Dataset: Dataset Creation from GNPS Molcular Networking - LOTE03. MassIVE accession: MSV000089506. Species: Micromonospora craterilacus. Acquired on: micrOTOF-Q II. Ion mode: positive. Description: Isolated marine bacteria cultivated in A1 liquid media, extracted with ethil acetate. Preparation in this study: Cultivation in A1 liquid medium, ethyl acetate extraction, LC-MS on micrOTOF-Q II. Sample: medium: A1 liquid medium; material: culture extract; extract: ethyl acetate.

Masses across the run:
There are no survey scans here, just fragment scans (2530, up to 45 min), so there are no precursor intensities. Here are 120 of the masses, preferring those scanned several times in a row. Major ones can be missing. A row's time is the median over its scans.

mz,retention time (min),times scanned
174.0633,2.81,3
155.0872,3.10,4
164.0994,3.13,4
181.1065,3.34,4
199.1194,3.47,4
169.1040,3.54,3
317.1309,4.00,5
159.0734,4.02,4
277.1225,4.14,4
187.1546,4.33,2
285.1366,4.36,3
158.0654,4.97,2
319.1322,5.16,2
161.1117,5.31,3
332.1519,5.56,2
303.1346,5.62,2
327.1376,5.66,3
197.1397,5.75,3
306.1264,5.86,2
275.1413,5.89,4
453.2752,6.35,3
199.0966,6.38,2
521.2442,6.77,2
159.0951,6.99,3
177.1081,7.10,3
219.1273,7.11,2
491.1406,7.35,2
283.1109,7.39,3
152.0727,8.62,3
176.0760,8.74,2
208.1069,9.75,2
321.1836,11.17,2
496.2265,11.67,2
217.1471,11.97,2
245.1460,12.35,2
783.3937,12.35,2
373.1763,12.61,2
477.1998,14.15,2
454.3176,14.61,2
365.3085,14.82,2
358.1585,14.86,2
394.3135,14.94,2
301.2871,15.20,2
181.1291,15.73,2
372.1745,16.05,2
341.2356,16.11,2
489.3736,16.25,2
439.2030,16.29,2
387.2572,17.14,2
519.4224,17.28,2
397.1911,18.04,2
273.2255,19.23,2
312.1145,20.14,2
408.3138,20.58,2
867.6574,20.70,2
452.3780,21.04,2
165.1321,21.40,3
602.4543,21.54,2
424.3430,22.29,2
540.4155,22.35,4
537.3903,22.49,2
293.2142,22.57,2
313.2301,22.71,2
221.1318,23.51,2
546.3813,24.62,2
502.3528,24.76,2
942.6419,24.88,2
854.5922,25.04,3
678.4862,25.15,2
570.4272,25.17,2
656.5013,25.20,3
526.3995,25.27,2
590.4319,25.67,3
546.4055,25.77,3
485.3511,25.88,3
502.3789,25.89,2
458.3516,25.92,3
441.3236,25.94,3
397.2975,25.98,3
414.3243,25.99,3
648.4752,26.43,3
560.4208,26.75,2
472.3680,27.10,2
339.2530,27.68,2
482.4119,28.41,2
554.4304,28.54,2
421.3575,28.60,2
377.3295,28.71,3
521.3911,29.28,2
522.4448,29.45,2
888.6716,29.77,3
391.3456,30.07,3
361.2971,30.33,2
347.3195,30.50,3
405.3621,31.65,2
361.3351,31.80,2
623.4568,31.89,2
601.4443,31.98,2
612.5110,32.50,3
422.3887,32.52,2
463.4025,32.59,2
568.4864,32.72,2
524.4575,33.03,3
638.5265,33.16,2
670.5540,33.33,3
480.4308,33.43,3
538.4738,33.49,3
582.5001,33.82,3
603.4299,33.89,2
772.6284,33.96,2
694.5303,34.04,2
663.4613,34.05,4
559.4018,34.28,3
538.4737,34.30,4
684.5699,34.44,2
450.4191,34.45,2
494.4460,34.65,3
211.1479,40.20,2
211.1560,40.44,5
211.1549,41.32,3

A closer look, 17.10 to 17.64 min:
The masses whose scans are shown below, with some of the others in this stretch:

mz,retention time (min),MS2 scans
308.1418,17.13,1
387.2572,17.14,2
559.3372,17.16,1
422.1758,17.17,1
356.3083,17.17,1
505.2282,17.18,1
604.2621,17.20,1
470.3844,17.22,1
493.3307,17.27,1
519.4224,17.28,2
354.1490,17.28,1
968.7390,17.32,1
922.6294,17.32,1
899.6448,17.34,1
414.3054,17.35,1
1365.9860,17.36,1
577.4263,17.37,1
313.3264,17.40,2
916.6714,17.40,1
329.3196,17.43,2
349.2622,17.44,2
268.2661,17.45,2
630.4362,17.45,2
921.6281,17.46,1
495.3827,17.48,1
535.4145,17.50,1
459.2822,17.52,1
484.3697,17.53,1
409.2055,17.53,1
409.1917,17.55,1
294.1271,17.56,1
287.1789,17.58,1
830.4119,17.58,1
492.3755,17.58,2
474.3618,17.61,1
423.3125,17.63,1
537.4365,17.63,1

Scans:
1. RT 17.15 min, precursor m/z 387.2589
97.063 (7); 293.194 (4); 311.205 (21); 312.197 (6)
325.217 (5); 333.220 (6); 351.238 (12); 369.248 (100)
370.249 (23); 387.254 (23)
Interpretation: Ion formula probably C24H35O4+. The call may need more than this one scan.

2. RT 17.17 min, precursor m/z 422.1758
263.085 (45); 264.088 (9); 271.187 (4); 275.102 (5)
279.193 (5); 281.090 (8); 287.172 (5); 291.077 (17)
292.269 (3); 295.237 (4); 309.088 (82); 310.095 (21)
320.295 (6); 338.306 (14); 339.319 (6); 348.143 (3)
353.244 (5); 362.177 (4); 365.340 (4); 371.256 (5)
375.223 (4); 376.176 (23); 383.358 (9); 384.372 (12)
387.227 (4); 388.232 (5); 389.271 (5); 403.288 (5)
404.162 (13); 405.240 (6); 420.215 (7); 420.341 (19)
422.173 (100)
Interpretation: Losses from the precursor: H2O to 404.162. Candidate ion formulas, none certain: C21H29NO6P+ 0.74. Top candidate: [M+H]+ of C21H28NO6P. If C21H29NO6P+: assigned ions: 404.162 C21H27NO5P+, 309.088 C15H18O5P+, 291.077 C15H16O4P+, 279.193 C17H27O3+, 275.102 C12H20O5P+, 263.085 C14H16O3P+. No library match.

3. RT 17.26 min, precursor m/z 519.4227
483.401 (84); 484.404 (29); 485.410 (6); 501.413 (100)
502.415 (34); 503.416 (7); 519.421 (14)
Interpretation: Level 4: C36H55O2+.
Annotated peaks: 519.421 precursor; 501.413 C36H53O+ loss of H2O; 483.401 C36H51+ loss of 2 H2O

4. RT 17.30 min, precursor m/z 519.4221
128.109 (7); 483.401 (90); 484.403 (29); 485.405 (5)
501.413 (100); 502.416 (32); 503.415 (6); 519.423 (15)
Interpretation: Losses from the precursor: H2O to 501.413, 2 H2O to 483.401. Fragments with one fitting formula: 128.109 C7H14NO+. No confident formula. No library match.

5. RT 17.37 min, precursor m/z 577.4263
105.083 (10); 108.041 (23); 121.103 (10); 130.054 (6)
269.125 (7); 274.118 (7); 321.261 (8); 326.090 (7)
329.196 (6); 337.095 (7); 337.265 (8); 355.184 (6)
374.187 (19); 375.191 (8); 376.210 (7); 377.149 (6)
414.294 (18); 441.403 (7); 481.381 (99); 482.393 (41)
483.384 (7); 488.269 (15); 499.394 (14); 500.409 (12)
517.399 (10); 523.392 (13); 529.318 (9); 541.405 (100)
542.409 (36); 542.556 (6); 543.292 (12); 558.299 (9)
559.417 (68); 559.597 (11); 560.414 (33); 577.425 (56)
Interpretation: Losses from the precursor: H2O to 559.417, 2 H2O to 541.405, 3 H2O to 523.392, C2H4O2 to 517.399. Fragments with one fitting formula: 121.103 C9H13+. Candidate ion formulas, none certain: C33H57N2O6+ 0.19. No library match.

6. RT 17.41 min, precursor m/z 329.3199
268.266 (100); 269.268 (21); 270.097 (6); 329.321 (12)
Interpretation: [M+H]+ of C19H40N2O2; probably N,N-dimethyl-3-(tetradecanoylamino)propan-1-amine oxide, CCCCCCCCCCCCCC(=O)NCCC[N+](C)(C)[O-] or a near isomer. (p = 0.74).
Annotated peaks: 268.266 C17H34NO+ loss of C2H7NO

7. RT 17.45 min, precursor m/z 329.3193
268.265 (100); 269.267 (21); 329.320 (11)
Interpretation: [M+H]+ of C19H40N2O2; probably N,N-dimethyl-3-(tetradecanoylamino)propan-1-amine oxide, CCCCCCCCCCCCCC(=O)NCCC[N+](C)(C)[O-] or a near isomer. (p = 0.74).
Annotated peaks: 329.320 precursor; 268.265 C17H34NO+ loss of C2H7NO

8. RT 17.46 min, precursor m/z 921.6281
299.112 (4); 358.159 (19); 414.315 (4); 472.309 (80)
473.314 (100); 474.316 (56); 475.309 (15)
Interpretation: Ion formula probably C52H86N2NaO10+. (p = 0.89)

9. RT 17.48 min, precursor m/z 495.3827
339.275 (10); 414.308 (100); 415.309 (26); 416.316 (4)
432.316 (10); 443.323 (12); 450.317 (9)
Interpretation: Candidate ion formulas, none certain: C28H51N2O5+ 0.21. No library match.

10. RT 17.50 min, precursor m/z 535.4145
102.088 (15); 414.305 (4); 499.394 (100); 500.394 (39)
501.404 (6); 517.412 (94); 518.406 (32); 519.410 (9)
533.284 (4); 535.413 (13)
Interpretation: C31H55N2O5+; most likely C31H54N2O5 as [M+H]+. No structure assigned. (p = 0.79). Class: Steroids and steroid derivatives. This scan alone may not settle the call.
Annotated peaks: 499.394 C31H51N2O3+ loss of 2 H2O

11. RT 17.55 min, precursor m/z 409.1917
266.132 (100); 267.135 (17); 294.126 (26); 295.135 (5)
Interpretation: Ion formula probably C22H25N4O4+. (p = 0.57).
Annotated peaks: 295.135 C19H19O3+ loss of C3H6N4O; 294.126 C17H16N3O2+ loss of C5H9NO2; 266.132 C16H16N3O+ loss of C6H9NO3

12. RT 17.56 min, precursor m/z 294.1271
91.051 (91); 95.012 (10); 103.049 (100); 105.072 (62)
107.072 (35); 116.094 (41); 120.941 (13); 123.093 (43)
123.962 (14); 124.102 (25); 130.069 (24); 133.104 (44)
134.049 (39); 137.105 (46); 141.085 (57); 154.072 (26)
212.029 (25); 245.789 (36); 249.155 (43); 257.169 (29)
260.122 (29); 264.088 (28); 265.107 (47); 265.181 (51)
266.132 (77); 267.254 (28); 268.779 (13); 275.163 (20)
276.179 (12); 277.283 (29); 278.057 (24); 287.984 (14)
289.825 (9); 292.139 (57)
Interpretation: Losses from the precursor: CO to 266.132. Fragments with one fitting formula: 123.093 C7H11N2+. Candidate ion formulas, none certain: C14H20N3O2S+ 0.09. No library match.

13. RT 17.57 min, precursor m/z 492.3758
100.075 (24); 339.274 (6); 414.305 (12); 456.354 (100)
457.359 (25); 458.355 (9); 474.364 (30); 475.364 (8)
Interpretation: C29H50NO5+; most likely C29H49NO5 as [M+H]+. No structure assigned.

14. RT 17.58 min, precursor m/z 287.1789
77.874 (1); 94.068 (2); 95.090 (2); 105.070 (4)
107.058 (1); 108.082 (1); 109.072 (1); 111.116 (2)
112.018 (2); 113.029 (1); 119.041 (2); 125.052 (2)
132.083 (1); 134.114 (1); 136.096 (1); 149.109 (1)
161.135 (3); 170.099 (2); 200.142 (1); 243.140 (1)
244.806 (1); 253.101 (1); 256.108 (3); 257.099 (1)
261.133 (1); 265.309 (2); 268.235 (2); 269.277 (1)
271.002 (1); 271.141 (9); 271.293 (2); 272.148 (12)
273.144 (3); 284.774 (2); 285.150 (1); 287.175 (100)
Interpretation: Fragments with one fitting formula: 136.096 C5H14NO3+, 111.116 C8H15+, 108.082 C7H10N+. No confident formula. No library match.

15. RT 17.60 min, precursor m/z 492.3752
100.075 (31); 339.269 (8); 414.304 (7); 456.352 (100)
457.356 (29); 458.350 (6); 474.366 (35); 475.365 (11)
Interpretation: C29H50NO5+; most likely C29H49NO5 as [M+H]+. No structure assigned. (p = 0.86). Class: Steroids and steroid derivatives.
Annotated peaks: 456.352 C29H46NO3+ loss of 2 H2O; 414.304 C26H40NO3+; 100.075 C5H10NO+
Possible structures for C29H49NO5 [M+H]+ (probability): 6% CC(CCC(=O)NCCCCC(=O)O)C1CCC2C3CC(O)C4CC(O)CCC4(C)C3CCC12C (in silico); 4% Val-UDCA, CC(C)C(NC(=O)CCC(C)C1CCC2C3C(O)CC4CC(O)CCC4(C)C3CCC12C)C(=O)O; 90% not listed

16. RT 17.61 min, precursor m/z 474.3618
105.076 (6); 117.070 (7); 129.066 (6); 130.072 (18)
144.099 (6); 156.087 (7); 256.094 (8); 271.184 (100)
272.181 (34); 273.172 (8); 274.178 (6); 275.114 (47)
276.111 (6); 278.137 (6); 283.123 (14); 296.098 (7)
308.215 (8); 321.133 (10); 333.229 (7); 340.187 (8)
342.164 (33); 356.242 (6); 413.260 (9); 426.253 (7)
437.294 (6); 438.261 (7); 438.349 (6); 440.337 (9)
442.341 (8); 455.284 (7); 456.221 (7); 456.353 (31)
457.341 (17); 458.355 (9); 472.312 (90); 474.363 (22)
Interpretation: Ion formula probably C29H48NO4+. This ion alone may not settle the call. Some main peaks are unassigned, so the spectrum may be mixed.

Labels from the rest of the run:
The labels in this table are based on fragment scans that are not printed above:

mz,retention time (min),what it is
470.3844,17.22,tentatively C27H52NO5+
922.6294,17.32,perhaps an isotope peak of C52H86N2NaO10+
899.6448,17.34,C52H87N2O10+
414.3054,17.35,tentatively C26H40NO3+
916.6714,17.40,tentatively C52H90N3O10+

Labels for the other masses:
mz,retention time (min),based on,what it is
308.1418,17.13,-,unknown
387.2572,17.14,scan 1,tentatively C24H35O4+
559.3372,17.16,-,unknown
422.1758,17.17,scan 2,unknown
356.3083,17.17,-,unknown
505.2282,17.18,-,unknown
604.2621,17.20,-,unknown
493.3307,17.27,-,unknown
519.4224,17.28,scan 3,C36H55O2+
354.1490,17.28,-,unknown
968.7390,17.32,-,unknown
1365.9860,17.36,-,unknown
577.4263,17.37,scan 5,unknown
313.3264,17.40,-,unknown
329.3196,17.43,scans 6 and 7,"likely N,N-dimethyl-3-(tetradecanoylamino)propan-1-amine oxide or an isomer, C19H40N2O2 [M+H]+, usually a lab contaminant"
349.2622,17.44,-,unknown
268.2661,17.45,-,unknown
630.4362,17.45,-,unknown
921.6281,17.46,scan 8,tentatively C52H86N2NaO10+
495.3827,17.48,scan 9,unknown
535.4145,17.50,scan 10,probably C31H54N2O5 [M+H]+
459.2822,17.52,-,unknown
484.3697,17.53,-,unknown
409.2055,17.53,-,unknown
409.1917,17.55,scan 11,tentatively C22H25N4O4+
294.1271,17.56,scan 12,unknown
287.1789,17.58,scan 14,unknown
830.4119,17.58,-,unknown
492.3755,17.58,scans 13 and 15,probably C29H49NO5 [M+H]+
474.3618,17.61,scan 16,tentatively C29H48NO4+ (the spectrum may be mixed)
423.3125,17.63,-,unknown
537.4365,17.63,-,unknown